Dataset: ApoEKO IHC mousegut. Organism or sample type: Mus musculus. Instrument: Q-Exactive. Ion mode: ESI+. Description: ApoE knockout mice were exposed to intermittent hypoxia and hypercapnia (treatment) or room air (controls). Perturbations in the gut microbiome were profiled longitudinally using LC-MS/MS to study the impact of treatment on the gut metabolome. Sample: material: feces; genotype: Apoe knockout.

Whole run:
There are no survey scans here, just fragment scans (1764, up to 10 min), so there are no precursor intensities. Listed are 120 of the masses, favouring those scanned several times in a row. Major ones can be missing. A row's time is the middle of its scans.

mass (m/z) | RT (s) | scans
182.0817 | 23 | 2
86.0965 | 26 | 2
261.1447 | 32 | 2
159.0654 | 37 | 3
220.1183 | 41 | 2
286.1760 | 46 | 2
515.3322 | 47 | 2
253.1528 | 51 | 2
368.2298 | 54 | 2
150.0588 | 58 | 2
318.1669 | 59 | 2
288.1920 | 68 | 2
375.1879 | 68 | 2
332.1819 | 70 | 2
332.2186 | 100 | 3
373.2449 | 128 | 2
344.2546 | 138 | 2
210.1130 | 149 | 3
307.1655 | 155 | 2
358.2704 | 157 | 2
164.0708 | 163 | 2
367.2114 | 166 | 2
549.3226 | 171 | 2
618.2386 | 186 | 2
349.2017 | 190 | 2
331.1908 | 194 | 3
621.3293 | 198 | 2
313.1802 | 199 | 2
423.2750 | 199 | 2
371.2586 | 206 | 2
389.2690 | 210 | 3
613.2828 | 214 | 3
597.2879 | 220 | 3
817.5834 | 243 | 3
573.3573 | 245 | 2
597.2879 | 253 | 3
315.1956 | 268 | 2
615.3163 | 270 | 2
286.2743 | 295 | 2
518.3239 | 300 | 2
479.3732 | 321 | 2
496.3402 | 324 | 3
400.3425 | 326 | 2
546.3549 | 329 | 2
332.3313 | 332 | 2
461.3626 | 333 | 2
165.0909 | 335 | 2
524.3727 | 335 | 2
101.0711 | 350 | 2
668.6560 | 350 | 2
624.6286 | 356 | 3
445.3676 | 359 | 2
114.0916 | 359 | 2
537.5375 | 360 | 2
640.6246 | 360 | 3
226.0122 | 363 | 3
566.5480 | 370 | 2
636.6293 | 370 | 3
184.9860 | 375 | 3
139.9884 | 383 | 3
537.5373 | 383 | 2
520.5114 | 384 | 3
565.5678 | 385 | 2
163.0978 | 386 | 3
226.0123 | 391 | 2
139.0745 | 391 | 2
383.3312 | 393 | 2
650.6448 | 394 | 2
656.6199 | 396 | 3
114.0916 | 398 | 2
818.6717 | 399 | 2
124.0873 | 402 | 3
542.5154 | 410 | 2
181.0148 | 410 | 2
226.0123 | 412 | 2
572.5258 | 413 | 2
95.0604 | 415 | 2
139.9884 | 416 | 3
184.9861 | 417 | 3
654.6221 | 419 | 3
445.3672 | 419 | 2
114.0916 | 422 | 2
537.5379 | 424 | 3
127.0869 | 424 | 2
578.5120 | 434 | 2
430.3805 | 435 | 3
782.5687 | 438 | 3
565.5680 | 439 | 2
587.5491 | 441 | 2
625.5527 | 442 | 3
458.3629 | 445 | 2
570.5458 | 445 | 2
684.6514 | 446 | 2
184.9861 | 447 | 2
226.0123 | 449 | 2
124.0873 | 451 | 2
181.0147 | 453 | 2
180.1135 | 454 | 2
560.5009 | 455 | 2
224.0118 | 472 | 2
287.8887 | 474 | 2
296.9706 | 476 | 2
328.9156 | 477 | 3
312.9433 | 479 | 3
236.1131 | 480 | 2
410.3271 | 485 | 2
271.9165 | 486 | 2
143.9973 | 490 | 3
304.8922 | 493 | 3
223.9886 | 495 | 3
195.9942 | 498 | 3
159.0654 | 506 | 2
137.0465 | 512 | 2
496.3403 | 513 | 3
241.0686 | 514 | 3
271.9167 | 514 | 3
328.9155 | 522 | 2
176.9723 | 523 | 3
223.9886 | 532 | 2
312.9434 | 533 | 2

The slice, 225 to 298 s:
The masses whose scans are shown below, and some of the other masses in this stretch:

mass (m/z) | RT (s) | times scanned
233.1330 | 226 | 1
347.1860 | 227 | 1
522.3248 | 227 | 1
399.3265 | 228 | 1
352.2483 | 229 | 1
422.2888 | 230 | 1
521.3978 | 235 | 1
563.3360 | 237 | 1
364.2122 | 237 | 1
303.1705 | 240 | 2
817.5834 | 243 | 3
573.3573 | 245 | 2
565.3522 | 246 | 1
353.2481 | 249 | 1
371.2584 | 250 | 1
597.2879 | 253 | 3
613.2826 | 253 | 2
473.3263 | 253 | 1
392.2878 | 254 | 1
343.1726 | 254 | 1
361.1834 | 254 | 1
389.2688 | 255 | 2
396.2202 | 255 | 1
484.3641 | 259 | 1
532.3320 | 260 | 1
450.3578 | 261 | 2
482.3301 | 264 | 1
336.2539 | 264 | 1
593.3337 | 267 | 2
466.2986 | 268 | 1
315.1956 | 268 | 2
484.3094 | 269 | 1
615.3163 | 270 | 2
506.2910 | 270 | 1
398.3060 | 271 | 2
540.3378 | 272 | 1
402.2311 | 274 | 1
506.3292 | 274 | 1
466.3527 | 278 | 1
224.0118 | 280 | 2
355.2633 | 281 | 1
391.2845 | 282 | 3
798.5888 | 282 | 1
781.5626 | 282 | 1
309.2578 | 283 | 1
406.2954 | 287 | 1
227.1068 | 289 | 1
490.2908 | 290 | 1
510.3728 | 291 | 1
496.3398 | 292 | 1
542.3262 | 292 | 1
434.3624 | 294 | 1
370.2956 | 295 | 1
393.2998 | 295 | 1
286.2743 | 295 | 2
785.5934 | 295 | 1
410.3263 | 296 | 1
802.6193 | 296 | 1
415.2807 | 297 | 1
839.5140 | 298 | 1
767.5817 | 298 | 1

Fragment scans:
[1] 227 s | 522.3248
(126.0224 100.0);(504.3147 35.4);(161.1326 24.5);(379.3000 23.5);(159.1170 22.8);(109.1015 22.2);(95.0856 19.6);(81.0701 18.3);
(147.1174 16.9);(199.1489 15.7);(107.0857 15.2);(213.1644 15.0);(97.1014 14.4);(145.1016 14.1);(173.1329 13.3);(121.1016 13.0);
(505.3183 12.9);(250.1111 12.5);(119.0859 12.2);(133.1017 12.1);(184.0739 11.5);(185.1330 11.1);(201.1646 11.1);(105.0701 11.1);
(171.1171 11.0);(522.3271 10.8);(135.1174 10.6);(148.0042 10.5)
Ion formula C29H48NO5S+; adduct and structure open. Likely class: Steroids and steroid derivatives.
Fragment ions:
  81.0701 = C6H9+
  95.0856 = C7H11+
  97.1014 = C7H13+
  105.0701 = C8H9+
  107.0857 = C8H11+
  109.1015 = C8H13+
  119.0859 = C9H11+
  121.1016 = C9H13+
  126.0224 = C2H8NO3S+
  133.1017 = C10H13+
  135.1174 = C10H15+
  145.1016 = C11H13+
  147.1174 = C11H15+
  159.1170 = C12H15+
  161.1326 = C12H17+
  171.1171 = C13H15+
  173.1329 = C13H17+
  185.1330 = C14H17+
  199.1489 = C15H19+
  201.1646 = C15H21+
  213.1644 = C16H21+
  250.1111 = C10H20NO4S+
  379.3000 = C27H39O+
  504.3147 = C29H46NO4S+ (H2O lost)
  522.3271 = precursor

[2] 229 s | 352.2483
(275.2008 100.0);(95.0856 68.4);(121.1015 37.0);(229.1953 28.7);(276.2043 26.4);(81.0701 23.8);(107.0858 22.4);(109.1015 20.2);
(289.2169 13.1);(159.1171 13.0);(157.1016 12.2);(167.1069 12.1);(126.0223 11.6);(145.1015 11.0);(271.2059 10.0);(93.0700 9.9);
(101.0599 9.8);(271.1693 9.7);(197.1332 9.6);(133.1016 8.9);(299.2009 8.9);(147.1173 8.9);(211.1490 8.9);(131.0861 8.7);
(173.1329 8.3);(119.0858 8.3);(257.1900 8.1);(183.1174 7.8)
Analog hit: 6-acetyloxy-7-ethenyl-1,4a,7-trimethyl-3,4,4b,5,6,8,10,10a-octahydro-2H-phenanthrene-1-carboxylic acid | C=CC1(C)CC2=CCC3C(C)(C(=O)O)CCCC3(C)C2CC1OC(C)=O | [M+NH4]+ | delta -26.0157 | -C2H2. That gives C20H30O4 ([M+NH4]+). The scaffold is a hypothesis.
Fragment ions:
  81.0701 = C6H9+
  93.0700 = C7H9+
  95.0856 = C7H11+
  107.0858 = C8H11+
  109.1015 = C8H13+
  119.0858 = C9H11+
  121.1015 = C9H13+
  131.0861 = C10H11+
  133.1016 = C10H13+
  145.1015 = C11H13+
  147.1173 = C11H15+
  157.1016 = C12H13+
  159.1171 = C12H15+
  167.1069 = C10H15O2+
  173.1329 = C13H17+
  229.1953 = C17H25+
  257.1900 = C18H25O+
  275.2008 = C18H27O2+ (C2H7NO2 lost)

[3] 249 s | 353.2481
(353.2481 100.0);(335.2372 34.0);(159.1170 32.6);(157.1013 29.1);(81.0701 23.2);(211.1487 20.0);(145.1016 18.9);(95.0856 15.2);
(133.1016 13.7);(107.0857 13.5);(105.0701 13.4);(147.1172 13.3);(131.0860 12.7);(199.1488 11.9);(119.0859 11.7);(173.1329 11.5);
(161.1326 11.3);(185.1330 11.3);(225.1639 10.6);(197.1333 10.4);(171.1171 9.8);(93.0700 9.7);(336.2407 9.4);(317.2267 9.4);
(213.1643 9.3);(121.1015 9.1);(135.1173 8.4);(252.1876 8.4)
Ion formula C24H33O2+; adduct and structure open. Likely class: Steroids and steroid derivatives. May be an in-source fragment.
Fragment ions:
  81.0701 = C6H9+
  93.0700 = C7H9+
  95.0856 = C7H11+
  105.0701 = C8H9+
  107.0857 = C8H11+
  119.0859 = C9H11+
  121.1015 = C9H13+
  131.0860 = C10H11+
  133.1016 = C10H13+
  135.1173 = C10H15+
  145.1016 = C11H13+
  147.1172 = C11H15+
  157.1013 = C12H13+
  159.1170 = C12H15+
  161.1326 = C12H17+
  171.1171 = C13H15+
  173.1329 = C13H17+
  185.1330 = C14H17+
  197.1333 = C15H17+
  199.1488 = C15H19+
  211.1487 = C16H19+
  213.1643 = C16H21+
  225.1639 = C17H21+
  252.1876 = C19H24+•
  317.2267 = C24H29+ (2 H2O lost)
  335.2372 = C24H31O+ (H2O lost)
  353.2481 = precursor

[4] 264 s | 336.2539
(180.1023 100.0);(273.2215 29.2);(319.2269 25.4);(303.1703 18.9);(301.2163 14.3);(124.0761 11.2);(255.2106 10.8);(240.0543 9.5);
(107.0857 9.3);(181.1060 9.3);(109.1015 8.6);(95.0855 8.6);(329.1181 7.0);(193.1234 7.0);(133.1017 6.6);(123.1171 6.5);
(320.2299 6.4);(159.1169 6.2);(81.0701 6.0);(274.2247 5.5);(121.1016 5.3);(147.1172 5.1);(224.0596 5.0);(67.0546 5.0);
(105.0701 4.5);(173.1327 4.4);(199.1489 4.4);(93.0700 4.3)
Ion formula C20H34NO3+; adduct and structure open.
Fragment ions:
  67.0546 = C5H7+
  81.0701 = C6H9+
  93.0700 = C7H9+
  95.0855 = C7H11+
  105.0701 = C8H9+
  107.0857 = C8H11+
  109.1015 = C8H13+
  121.1016 = C9H13+
  123.1171 = C9H15+
  133.1017 = C10H13+
  147.1172 = C11H15+
  159.1169 = C12H15+
  173.1327 = C13H17+
  180.1023 = C10H14NO2+
  193.1234 = C12H17O2+
  255.2106 = C19H27+
  273.2215 = C19H29O+ (CH5NO2 lost)
  301.2163 = C20H29O2+ (H2O + NH3 lost)
  319.2269 = C20H31O3+ (NH3 lost)

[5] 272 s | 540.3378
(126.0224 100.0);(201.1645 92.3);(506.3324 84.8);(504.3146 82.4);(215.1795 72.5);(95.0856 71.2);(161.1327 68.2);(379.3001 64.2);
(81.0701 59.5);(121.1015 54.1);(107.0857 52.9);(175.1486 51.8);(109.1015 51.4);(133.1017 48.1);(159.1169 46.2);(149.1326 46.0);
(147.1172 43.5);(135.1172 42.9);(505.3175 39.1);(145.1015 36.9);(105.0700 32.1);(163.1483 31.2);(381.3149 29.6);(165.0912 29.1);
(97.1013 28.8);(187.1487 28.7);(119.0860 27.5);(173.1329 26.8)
Ion C29H50NO6S+, likely [M+H]+ of C29H49NO6S; structure open. Likely class: Steroids and steroid derivatives.
Fragment ions:
  81.0701 = C6H9+
  95.0856 = C7H11+
  97.1013 = C7H13+
  105.0700 = C8H9+
  107.0857 = C8H11+
  109.1015 = C8H13+
  119.0860 = C9H11+
  121.1015 = C9H13+
  126.0224 = C2H8NO3S+
  133.1017 = C10H13+
  135.1172 = C10H15+
  145.1015 = C11H13+
  147.1172 = C11H15+
  149.1326 = C11H17+
  159.1169 = C12H15+
  161.1327 = C12H17+
  163.1483 = C12H19+
  165.0912 = C10H13O2+
  173.1329 = C13H17+
  175.1486 = C13H19+
  187.1487 = C14H19+
  201.1645 = C15H21+
  215.1795 = C16H23+
  379.3001 = C27H39O+
  381.3149 = C27H41O+
  504.3146 = C29H46NO4S+ (2 H2O lost)

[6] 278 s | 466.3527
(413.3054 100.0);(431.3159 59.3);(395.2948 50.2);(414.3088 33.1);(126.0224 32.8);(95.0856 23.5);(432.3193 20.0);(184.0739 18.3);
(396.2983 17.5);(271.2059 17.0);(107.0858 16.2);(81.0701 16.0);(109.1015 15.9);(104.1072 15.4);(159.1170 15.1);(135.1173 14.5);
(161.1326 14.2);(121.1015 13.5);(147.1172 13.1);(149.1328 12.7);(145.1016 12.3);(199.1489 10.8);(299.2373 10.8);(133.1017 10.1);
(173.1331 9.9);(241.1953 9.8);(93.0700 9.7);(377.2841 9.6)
Ion formula C27H48NO5+; adduct and structure open. Likely class: Steroids and steroid derivatives.
Fragment ions:
  81.0701 = C6H9+
  93.0700 = C7H9+
  95.0856 = C7H11+
  107.0858 = C8H11+
  109.1015 = C8H13+
  121.1015 = C9H13+
  133.1017 = C10H13+
  135.1173 = C10H15+
  145.1016 = C11H13+
  147.1172 = C11H15+
  149.1328 = C11H17+
  159.1170 = C12H15+
  161.1326 = C12H17+
  173.1331 = C13H17+
  199.1489 = C15H19+
  241.1953 = C18H25+
  377.2841 = C27H37O+
  395.2948 = C27H39O2+
  413.3054 = C27H41O3+ (2 H2O + NH3 lost)
  431.3159 = C27H43O4+ (H2O + NH3 lost)

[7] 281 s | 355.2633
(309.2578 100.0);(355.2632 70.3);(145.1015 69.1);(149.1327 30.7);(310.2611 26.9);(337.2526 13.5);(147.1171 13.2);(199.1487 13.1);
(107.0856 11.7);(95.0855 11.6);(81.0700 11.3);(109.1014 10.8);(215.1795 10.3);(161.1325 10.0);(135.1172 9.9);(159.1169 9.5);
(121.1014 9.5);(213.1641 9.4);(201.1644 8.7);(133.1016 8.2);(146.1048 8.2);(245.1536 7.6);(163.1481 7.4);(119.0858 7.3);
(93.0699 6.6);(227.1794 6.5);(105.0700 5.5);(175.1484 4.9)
Ion formula C24H35O2+; adduct and structure open. Likely class: Steroids and steroid derivatives. May be an in-source fragment.
Fragment ions:
  81.0700 = C6H9+
  93.0699 = C7H9+
  95.0855 = C7H11+
  105.0700 = C8H9+
  107.0856 = C8H11+
  109.1014 = C8H13+
  119.0858 = C9H11+
  121.1014 = C9H13+
  133.1016 = C10H13+
  135.1172 = C10H15+
  145.1015 = C11H13+
  147.1171 = C11H15+
  149.1327 = C11H17+
  159.1169 = C12H15+
  161.1325 = C12H17+
  163.1481 = C12H19+
  175.1484 = C13H19+
  199.1487 = C15H19+
  201.1644 = C15H21+
  213.1641 = C16H21+
  215.1795 = C16H23+
  227.1794 = C17H23+
  245.1536 = C16H21O2+
  309.2578 = C23H33+ (CH2O2 lost)
  337.2526 = C24H33O+ (H2O lost)
  355.2632 = precursor

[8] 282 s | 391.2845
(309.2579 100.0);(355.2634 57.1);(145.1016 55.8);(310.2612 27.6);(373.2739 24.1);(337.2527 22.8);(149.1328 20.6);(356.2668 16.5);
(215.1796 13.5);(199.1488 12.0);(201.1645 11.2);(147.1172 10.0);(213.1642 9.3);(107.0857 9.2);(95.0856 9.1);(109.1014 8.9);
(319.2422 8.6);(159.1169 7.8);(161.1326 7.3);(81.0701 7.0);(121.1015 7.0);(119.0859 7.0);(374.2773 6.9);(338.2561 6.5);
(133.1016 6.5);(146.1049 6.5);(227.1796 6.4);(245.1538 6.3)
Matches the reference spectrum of 12-Ketolithocholic acid. Formula C24H38O4, ion [M+H]+, structure CC(CCC(=O)O)C1CCC2C3CCC4CC(O)CCC4(C)C3CC(=O)C12C.
Fragment ions:
  81.0701 = C6H9+
  95.0856 = C7H11+
  107.0857 = C8H11+
  109.1014 = C8H13+
  119.0859 = C9H11+
  121.1015 = C9H13+
  133.1016 = C10H13+
  145.1016 = C11H13+
  147.1172 = C11H15+
  149.1328 = C11H17+
  159.1169 = C12H15+
  161.1326 = C12H17+
  199.1488 = C15H19+
  201.1645 = C15H21+
  213.1642 = C16H21+
  215.1796 = C16H23+
  227.1796 = C17H23+
  245.1538 = C16H21O2+
  309.2579 = C23H33+
  319.2422 = C24H31+
  337.2527 = C24H33O+ (3 H2O lost)
  355.2634 = C24H35O2+ (2 H2O lost)
  373.2739 = C24H37O3+ (H2O lost)

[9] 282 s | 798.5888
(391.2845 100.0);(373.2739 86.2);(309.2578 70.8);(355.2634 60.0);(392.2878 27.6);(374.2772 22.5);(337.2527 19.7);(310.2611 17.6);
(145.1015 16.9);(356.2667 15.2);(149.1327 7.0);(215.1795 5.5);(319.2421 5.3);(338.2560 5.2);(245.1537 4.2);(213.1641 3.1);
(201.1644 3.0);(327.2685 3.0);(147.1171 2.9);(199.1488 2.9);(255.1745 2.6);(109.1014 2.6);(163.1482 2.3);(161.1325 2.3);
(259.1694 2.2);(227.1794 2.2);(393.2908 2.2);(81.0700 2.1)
[2M+NH4]+ of C24H38O4; probably 12-Ketolithocholic acid, CC(CCC(=O)O)C1CCC2C3CCC4CC(O)CCC4(C)C3CC(=O)C12C or a near isomer. Likely class: Steroids and steroid derivatives. Another ion of the same compound would help confirm this.
Fragment ions:
  145.1015 = C11H13+
  149.1327 = C11H17+
  215.1795 = C16H23+
  245.1537 = C16H21O2+
  309.2578 = C23H33+
  319.2421 = C24H31+
  337.2527 = C24H33O+
  355.2634 = C24H35O2+
  373.2739 = C24H37O3+
  391.2845 = C24H39O4+

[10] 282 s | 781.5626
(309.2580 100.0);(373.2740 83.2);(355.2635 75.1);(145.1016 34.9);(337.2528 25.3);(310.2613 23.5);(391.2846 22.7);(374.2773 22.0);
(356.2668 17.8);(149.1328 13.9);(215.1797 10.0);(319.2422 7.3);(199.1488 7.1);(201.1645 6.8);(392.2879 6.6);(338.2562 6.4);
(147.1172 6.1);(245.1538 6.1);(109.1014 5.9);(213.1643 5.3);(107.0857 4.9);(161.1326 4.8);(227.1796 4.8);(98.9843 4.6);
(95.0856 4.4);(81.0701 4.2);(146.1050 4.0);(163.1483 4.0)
Comes out with scan 9, and together they fit one molecule, C24H38O4, as [2M+NH4]+ there and [2M+H]+ here. The ion is then C48H77O8+.
Fragment ions:
  81.0701 = C6H9+
  95.0856 = C7H11+
  107.0857 = C8H11+
  109.1014 = C8H13+
  145.1016 = C11H13+
  147.1172 = C11H15+
  149.1328 = C11H17+
  161.1326 = C12H17+
  163.1483 = C12H19+
  199.1488 = C15H19+
  201.1645 = C15H21+
  213.1643 = C16H21+
  215.1797 = C16H23+
  227.1796 = C17H23+
  245.1538 = C16H21O2+
  309.2580 = C23H33+
  319.2422 = C24H31+
  337.2528 = C24H33O+
  355.2635 = C24H35O2+
  373.2740 = C24H37O3+
  391.2846 = C24H39O4+

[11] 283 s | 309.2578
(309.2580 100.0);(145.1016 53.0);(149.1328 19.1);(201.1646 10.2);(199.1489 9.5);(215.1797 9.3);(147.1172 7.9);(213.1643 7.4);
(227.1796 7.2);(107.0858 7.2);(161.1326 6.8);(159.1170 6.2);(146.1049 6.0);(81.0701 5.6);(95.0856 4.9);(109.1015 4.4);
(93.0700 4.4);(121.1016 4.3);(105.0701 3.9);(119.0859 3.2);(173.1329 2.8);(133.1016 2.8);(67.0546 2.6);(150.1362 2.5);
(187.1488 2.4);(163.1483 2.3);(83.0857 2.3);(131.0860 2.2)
Ion formula C23H33+; adduct and structure open. May be an in-source fragment.
Fragment ions:
  67.0546 = C5H7+
  81.0701 = C6H9+
  83.0857 = C6H11+
  93.0700 = C7H9+
  95.0856 = C7H11+
  105.0701 = C8H9+
  107.0858 = C8H11+
  109.1015 = C8H13+
  119.0859 = C9H11+
  121.1016 = C9H13+
  131.0860 = C10H11+
  133.1016 = C10H13+
  145.1016 = C11H13+
  147.1172 = C11H15+
  149.1328 = C11H17+
  159.1170 = C12H15+
  161.1326 = C12H17+
  163.1483 = C12H19+
  173.1329 = C13H17+
  187.1488 = C14H19+
  199.1489 = C15H19+
  201.1646 = C15H21+
  213.1643 = C16H21+ (C7H12 lost)
  215.1797 = C16H23+ (C7H10 lost)
  227.1796 = C17H23+ (C6H10 lost)
  309.2580 = precursor

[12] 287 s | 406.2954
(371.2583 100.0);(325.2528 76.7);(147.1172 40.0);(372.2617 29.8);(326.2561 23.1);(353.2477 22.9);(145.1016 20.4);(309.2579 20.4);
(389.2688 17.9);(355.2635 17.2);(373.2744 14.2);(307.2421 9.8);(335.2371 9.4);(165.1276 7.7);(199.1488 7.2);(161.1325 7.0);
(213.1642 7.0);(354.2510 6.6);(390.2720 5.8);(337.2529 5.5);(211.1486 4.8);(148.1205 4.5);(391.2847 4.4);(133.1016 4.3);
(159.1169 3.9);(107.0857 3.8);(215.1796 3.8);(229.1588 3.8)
Ion formula C24H40NO4+; adduct and structure open. Likely class: Steroids and steroid derivatives.
Fragment ions:
  133.1016 = C10H13+
  145.1016 = C11H13+
  147.1172 = C11H15+
  161.1325 = C12H17+
  165.1276 = C11H17O+
  199.1488 = C15H19+
  211.1486 = C16H19+
  213.1642 = C16H21+
  307.2421 = C23H31+
  309.2579 = C23H33+
  325.2528 = C23H33O+
  335.2371 = C24H31O+
  353.2477 = C24H33O2+ (2 H2O + NH3 lost)
  371.2583 = C24H35O3+ (H2O + NH3 lost)
  389.2688 = C24H37O4+ (NH3 lost)

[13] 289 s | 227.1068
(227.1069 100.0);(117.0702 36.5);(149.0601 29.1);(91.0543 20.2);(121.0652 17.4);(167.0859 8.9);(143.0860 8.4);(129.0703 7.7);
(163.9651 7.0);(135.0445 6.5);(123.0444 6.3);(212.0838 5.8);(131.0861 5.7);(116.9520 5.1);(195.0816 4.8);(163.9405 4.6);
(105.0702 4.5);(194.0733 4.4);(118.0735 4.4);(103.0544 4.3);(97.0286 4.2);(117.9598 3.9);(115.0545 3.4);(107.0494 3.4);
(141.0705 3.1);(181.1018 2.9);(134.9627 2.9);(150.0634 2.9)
Ion formula C15H15O2+; adduct and structure open.
Fragment ions:
  91.0543 = C7H7+
  97.0286 = C5H5O2+
  103.0544 = C8H7+
  105.0702 = C8H9+
  107.0494 = C7H7O+
  115.0545 = C9H7+
  117.0702 = C9H9+
  121.0652 = C8H9O+
  123.0444 = C7H7O2+
  129.0703 = C10H9+ (C5H6O2 lost)
  131.0861 = C10H11+ (C5H4O2 lost)
  135.0445 = C8H7O2+ (C7H8 lost)
  141.0705 = C11H9+ (C4H6O2 lost)
  143.0860 = C11H11+ (C4H4O2 lost)
  149.0601 = C9H9O2+ (C6H6 lost)
  167.0859 = C13H11+ (C2H4O2 lost)
  181.1018 = C14H13+ (CH2O2 lost)
  194.0733 = C14H10O+•
  195.0816 = C14H11O+ (CH4O lost)
  212.0838 = C14H12O2+•
  227.1069 = precursor

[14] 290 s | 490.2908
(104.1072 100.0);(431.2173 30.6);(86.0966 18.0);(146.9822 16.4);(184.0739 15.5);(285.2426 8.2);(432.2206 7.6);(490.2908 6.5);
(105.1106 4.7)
[M+Na]+ of LPC 14:0, C22H46NO7P; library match, given at the level the spectrum supports.
Fragment ions:
  86.0966 = C5H12N+
  104.1072 = C5H14NO+
  146.9822 = C2H5NaO4P+
  285.2426 = C17H33O3+
  431.2173 = C19H37NaO7P+ (C3H9N lost)
  490.2908 = precursor

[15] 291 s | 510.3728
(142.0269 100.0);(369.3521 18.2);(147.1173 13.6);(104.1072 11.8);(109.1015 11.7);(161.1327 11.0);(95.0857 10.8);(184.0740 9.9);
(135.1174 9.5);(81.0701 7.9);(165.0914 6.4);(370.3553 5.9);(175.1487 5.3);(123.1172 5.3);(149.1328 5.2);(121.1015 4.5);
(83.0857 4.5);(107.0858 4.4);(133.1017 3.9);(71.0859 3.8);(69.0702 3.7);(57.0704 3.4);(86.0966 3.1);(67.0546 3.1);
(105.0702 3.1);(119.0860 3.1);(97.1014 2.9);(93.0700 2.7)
Ion formula C29H53NO4P+; adduct and structure open. Likely class: Steroids and steroid derivatives.
Fragment ions:
  81.0701 = C6H9+
  83.0857 = C6H11+
  95.0857 = C7H11+
  104.1072 = C5H14NO+
  107.0858 = C8H11+
  109.1015 = C8H13+
  121.1015 = C9H13+
  123.1172 = C9H15+
  135.1174 = C10H15+
  142.0269 = C2H9NO4P+
  147.1173 = C11H15+
  149.1328 = C11H17+
  161.1327 = C12H17+
  175.1487 = C13H19+
  184.0740 = C5H15NO4P+
  369.3521 = C27H45+

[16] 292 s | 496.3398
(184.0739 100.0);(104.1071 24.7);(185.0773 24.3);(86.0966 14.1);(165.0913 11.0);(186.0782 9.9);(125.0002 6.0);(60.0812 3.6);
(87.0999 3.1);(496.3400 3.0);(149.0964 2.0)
Lipid: LPC 16:0 (C24H50NO7P, [M+H]+).
Fragment ions:
  86.0966 = C5H12N+
  104.1071 = C5H14NO+
  125.0002 = C2H6O4P+
  165.0913 = C10H13O2+
  184.0739 = C5H15NO4P+
  496.3400 = precursor

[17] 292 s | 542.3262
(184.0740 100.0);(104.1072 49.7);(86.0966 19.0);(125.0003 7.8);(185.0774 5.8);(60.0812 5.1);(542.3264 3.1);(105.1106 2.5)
Fragments are those of a lysophosphatidylcholine. Mass fits LPC 20:5, C28H48NO7P, as [M+H]+.
Fragment ions:
  60.0812 = C3H10N+
  86.0966 = C5H12N+
  104.1072 = C5H14NO+
  125.0003 = C2H6O4P+
  184.0740 = C5H15NO4P+
  542.3264 = precursor

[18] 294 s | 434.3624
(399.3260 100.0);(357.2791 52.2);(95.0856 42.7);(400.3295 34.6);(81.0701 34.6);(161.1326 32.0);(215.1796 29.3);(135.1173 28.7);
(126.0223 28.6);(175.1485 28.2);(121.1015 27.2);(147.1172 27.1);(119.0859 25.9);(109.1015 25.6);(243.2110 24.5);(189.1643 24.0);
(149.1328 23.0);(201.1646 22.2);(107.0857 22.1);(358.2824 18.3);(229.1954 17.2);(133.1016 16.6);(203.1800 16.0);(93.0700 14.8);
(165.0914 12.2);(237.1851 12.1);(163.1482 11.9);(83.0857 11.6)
Ion formula C27H48NO3+; adduct and structure open. Likely class: Steroids and steroid derivatives.
Fragment ions:
  81.0701 = C6H9+
  83.0857 = C6H11+
  93.0700 = C7H9+
  95.0856 = C7H11+
  107.0857 = C8H11+
  109.1015 = C8H13+
  119.0859 = C9H11+
  121.1015 = C9H13+
  133.1016 = C10H13+
  135.1173 = C10H15+
  147.1172 = C11H15+
  149.1328 = C11H17+
  161.1326 = C12H17+
  163.1482 = C12H19+
  165.0914 = C10H13O2+
  175.1485 = C13H19+
  189.1643 = C14H21+
  201.1646 = C15H21+
  203.1800 = C15H23+
  215.1796 = C16H23+
  229.1954 = C17H25+
  237.1851 = C15H25O2+
  243.2110 = C18H27+
  357.2791 = C24H37O2+
  399.3260 = C27H43O2+ (H2O + NH3 lost)

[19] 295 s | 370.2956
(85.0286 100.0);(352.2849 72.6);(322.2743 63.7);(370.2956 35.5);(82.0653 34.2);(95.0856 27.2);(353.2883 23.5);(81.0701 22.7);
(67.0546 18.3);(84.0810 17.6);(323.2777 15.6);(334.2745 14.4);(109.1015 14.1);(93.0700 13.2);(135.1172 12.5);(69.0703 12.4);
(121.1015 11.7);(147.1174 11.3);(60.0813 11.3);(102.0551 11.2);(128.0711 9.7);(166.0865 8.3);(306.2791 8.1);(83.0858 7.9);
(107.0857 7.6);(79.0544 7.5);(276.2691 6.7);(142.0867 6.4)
acylcarnitine; CAR 14:1; C21H39NO4; [M+H]+. Double-bond position and branching are not determined.
Fragment ions:
  60.0813 = C3H10N+
  67.0546 = C5H7+
  69.0703 = C5H9+
  79.0544 = C6H7+
  81.0701 = C6H9+
  82.0653 = C5H8N+
  83.0858 = C6H11+
  84.0810 = C5H10N+
  85.0286 = C4H5O2+
  93.0700 = C7H9+
  95.0856 = C7H11+
  102.0551 = C4H8NO2+
  107.0857 = C8H11+
  109.1015 = C8H13+
  121.1015 = C9H13+
  128.0711 = C6H10NO2+
  135.1172 = C10H15+
  142.0867 = C7H12NO2+
  147.1174 = C11H15+
  166.0865 = C9H12NO2+
  276.2691 = C19H34N+ (C2H6O4 lost)
  306.2791 = C20H36NO+ (CH2O2 + H2O lost)
  322.2743 = C20H36NO2+ (CH4O2 lost)
  334.2745 = C21H36NO2+ (2 H2O lost)
  352.2849 = C21H38NO3+ (H2O lost)
  370.2956 = precursor

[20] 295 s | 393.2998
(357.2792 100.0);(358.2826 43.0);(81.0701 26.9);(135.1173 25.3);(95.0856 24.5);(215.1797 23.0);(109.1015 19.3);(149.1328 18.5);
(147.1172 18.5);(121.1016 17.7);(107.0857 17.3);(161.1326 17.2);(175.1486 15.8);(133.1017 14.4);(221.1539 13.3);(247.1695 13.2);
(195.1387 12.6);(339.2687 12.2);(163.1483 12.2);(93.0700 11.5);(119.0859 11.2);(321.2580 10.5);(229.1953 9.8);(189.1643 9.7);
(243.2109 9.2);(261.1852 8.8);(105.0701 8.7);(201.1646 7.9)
C24H40O4, seen as [M+H]+. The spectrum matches ChenoDeoxyCholic acid, CC(CCC(=O)O)C1CCC2C3C(O)CC4CC(O)CCC4(C)C3CCC12C (MSI level 2). The isomer CC(CCC(=O)O)C1CCC2C3CCC4C(O)C(O)CCC4(C)C3CCC12C fits about as well. (Steroids and steroid derivatives).
Fragment ions:
  81.0701 = C6H9+
  93.0700 = C7H9+
  95.0856 = C7H11+
  105.0701 = C8H9+
  107.0857 = C8H11+
  109.1015 = C8H13+
  119.0859 = C9H11+
  121.1016 = C9H13+
  133.1017 = C10H13+
  135.1173 = C10H15+
  147.1172 = C11H15+
  149.1328 = C11H17+
  161.1326 = C12H17+
  163.1483 = C12H19+
  175.1486 = C13H19+
  189.1643 = C14H21+
  195.1387 = C12H19O2+
  201.1646 = C15H21+
  215.1797 = C16H23+
  221.1539 = C14H21O2+
  229.1953 = C17H25+
  243.2109 = C18H27+
  247.1695 = C16H23O2+
  261.1852 = C17H25O2+
  321.2580 = C24H33+
  339.2687 = C24H35O+ (3 H2O lost)
  357.2792 = C24H37O2+ (2 H2O lost)

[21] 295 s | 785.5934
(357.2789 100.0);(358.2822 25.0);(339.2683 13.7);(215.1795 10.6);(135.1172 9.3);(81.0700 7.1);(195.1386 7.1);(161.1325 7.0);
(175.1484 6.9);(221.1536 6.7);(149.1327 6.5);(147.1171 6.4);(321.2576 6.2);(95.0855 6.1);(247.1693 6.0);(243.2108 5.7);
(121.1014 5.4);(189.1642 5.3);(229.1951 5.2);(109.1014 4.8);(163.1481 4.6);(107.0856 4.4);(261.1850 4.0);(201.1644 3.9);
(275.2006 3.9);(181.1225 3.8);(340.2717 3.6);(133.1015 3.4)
Comes out with scan 20, and the two masses fit one molecule, C24H40O4, as [M+H]+ there and [2M+H]+ here. That would make the ion C48H81O8+.
Fragment ions:
  81.0700 = C6H9+
  95.0855 = C7H11+
  107.0856 = C8H11+
  109.1014 = C8H13+
  121.1014 = C9H13+
  135.1172 = C10H15+
  147.1171 = C11H15+
  149.1327 = C11H17+
  161.1325 = C12H17+
  163.1481 = C12H19+
  175.1484 = C13H19+
  189.1642 = C14H21+
  195.1386 = C12H19O2+
  215.1795 = C16H23+
  221.1536 = C14H21O2+
  229.1951 = C17H25+
  243.2108 = C18H27+
  247.1693 = C16H23O2+
  321.2576 = C24H33+
  339.2683 = C24H35O+
  357.2789 = C24H37O2+

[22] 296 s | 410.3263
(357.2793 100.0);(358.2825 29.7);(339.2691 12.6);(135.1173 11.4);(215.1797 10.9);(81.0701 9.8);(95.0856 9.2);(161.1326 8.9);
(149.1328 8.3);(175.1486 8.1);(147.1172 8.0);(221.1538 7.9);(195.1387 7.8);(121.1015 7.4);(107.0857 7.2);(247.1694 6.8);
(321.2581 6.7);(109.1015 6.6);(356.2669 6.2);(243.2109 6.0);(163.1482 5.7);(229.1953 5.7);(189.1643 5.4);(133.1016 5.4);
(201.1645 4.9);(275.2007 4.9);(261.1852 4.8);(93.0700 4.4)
Appears at about the same time as scan 20, and together they fit one molecule, C24H40O4, as [M+H]+ there and [M+NH4]+ here. Going by this scan only: C24H40O4, seen as [M+NH4]+. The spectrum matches Deoxycholic acid, CC12CCC(O)CC1CCC1C2CC(O)C2(C)C(C(C)CCC(=O)O)CCC12 (MSI level 2). Alternative with the same formula: ChenoDeoxyCholic acid (CC(CCC(=O)O)C1CCC2C3C(O)CC4CC(O)CCC4(C)C3CCC12C). (Lipids and lipid-like molecules / Steroids and steroid derivatives).
Fragment ions:
  81.0701 = C6H9+
  93.0700 = C7H9+
  95.0856 = C7H11+
  107.0857 = C8H11+
  109.1015 = C8H13+
  121.1015 = C9H13+
  133.1016 = C10H13+
  135.1173 = C10H15+
  147.1172 = C11H15+
  149.1328 = C11H17+
  161.1326 = C12H17+
  163.1482 = C12H19+
  175.1486 = C13H19+
  189.1643 = C14H21+
  195.1387 = C12H19O2+
  201.1645 = C15H21+
  215.1797 = C16H23+
  221.1538 = C14H21O2+
  321.2581 = C24H33+
  339.2691 = C24H35O+
  357.2793 = C24H37O2+ (2 H2O + NH3 lost)

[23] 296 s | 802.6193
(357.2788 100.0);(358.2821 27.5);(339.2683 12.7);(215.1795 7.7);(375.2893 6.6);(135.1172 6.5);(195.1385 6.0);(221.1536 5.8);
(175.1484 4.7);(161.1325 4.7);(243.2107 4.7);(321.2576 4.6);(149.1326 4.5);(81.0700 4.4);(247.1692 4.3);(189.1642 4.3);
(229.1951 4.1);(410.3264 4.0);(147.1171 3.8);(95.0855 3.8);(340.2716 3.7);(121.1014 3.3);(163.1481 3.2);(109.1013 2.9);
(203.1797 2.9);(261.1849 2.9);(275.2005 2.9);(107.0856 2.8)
Comes out with scan 20, and together they fit one molecule, C24H40O4, as [M+H]+ there and [2M+NH4]+ here. So this ion is probably C48H84NO8+.
Fragment ions:
  81.0700 = C6H9+
  135.1172 = C10H15+
  149.1326 = C11H17+
  161.1325 = C12H17+
  175.1484 = C13H19+
  189.1642 = C14H21+
  195.1385 = C12H19O2+
  215.1795 = C16H23+
  221.1536 = C14H21O2+
  229.1951 = C17H25+
  243.2107 = C18H27+
  247.1692 = C16H23O2+
  321.2576 = C24H33+
  339.2683 = C24H35O+
  357.2788 = C24H37O2+
  375.2893 = C24H39O3+

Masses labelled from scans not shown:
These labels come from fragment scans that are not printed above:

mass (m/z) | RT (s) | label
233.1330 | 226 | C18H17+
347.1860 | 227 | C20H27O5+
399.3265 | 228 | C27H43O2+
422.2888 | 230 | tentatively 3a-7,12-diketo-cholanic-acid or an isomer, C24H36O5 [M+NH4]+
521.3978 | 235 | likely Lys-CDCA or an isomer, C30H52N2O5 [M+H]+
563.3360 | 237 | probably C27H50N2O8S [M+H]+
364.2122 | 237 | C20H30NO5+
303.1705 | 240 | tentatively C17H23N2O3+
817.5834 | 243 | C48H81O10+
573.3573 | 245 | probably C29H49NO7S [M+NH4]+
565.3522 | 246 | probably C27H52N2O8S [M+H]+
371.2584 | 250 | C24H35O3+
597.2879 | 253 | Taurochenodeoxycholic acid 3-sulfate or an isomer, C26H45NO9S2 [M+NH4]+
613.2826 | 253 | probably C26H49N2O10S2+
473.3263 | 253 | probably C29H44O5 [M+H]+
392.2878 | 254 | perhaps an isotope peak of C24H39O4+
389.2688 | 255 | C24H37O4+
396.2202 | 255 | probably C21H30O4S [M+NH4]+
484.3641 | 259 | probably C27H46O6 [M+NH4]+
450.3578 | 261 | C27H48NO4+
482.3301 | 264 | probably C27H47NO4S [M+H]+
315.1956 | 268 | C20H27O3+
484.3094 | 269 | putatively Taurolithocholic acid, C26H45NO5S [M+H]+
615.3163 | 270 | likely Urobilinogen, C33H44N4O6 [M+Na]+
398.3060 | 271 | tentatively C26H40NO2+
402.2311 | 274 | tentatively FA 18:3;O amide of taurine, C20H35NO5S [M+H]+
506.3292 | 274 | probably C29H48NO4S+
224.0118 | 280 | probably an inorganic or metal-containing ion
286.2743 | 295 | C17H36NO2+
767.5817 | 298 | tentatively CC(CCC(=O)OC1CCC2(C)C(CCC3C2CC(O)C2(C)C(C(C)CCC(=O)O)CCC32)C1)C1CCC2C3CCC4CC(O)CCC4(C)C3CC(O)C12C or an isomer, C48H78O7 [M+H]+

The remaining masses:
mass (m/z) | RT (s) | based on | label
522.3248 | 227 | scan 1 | C29H48NO5S+
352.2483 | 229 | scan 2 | probably C20H30O4 [M+NH4]+
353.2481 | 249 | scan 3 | C24H33O2+
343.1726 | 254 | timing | probably [M+H-2H2O]+ of the molecule that gives 396.2202 (C21H30O4S)
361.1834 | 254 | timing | probably [M+H-H2O]+ of the molecule that gives 396.2202 (C21H30O4S)
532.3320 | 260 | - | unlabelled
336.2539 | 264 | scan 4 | C20H34NO3+
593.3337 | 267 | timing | probably [M+H]+ of the molecule that gives 615.3163 (likely Urobilinogen)
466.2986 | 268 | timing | probably [M+H-H2O]+ of the molecule that gives 484.3094 (putatively Taurolithocholic acid)
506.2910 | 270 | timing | probably [M+Na]+ of the molecule that gives 484.3094 (putatively Taurolithocholic acid)
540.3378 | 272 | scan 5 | probably C29H49NO6S [M+H]+
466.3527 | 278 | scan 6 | C27H48NO5+
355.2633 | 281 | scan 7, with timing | probably [M+H-2H2O]+ of the molecule that gives 798.5888 (likely 12-Ketolithocholic acid or an isomer)
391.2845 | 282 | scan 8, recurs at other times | putatively 12-Ketolithocholic acid, C24H38O4 [M+H]+ (perhaps background, or a peak's tail)
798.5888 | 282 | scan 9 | likely 12-Ketolithocholic acid or an isomer, C24H38O4 [2M+NH4]+
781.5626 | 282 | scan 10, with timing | probably [2M+H]+ of the molecule that gives 798.5888 (likely 12-Ketolithocholic acid or an isomer)
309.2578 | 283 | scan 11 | probably C23H33+
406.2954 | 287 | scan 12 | C24H40NO4+
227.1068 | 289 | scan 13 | C15H15O2+
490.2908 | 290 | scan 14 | putatively LPC 14:0, C22H46NO7P [M+Na]+
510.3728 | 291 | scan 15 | C29H53NO4P+
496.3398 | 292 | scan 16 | LPC 16:0, C24H50NO7P [M+H]+
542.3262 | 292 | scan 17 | LPC 20:5, C28H48NO7P [M+H]+
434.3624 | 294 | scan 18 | C27H48NO3+
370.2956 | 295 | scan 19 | CAR 14:1, C21H39NO4 [M+H]+
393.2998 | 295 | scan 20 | putatively ChenoDeoxyCholic acid or an isomer, C24H40O4 [M+H]+
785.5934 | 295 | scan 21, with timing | probably [2M+H]+ of the molecule that gives 393.2998 (putatively ChenoDeoxyCholic acid or an isomer)
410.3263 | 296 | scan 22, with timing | putatively Deoxycholic acid or an isomer, C24H40O4 [M+NH4]+, though it may just be [M+NH4]+ of the molecule that gives 393.2998 (putatively ChenoDeoxyCholic acid or an isomer)
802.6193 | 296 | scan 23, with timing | probably [2M+NH4]+ of the molecule that gives 393.2998 (putatively ChenoDeoxyCholic acid or an isomer)
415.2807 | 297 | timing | probably [M+Na]+ of the molecule that gives 393.2998 (putatively ChenoDeoxyCholic acid or an isomer)
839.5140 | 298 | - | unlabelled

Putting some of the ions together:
- At 255 s, 3 masses probably come from one molecule, C21H30O4S: 396.2202 [M+NH4]+, 361.1834 [M+H-H2O]+ and 343.1726 [M+H-2H2O]+.
- At 269 s, 3 masses probably come from one molecule, putatively Taurolithocholic acid (C26H45NO5S): 484.3094 [M+H]+, 506.2910 [M+Na]+ and 466.2986 [M+H-H2O]+.
- At 270 s, 2 masses probably come from one molecule, likely Urobilinogen (C33H44N4O6): 615.3163 [M+Na]+ and 593.3337 [M+H]+.
- At 282 s, 3 masses probably come from one molecule, likely 12-Ketolithocholic acid or an isomer (C24H38O4): 798.5888 [2M+NH4]+, 355.2633 [M+H-2H2O]+ and 781.5626 [2M+H]+.
- At 295 s, 4 masses probably come from one molecule, putatively ChenoDeoxyCholic acid or an isomer (C24H40O4): 393.2998 [M+H]+, 415.2807 [M+Na]+, 785.5934 [2M+H]+ and 802.6193 [2M+NH4]+.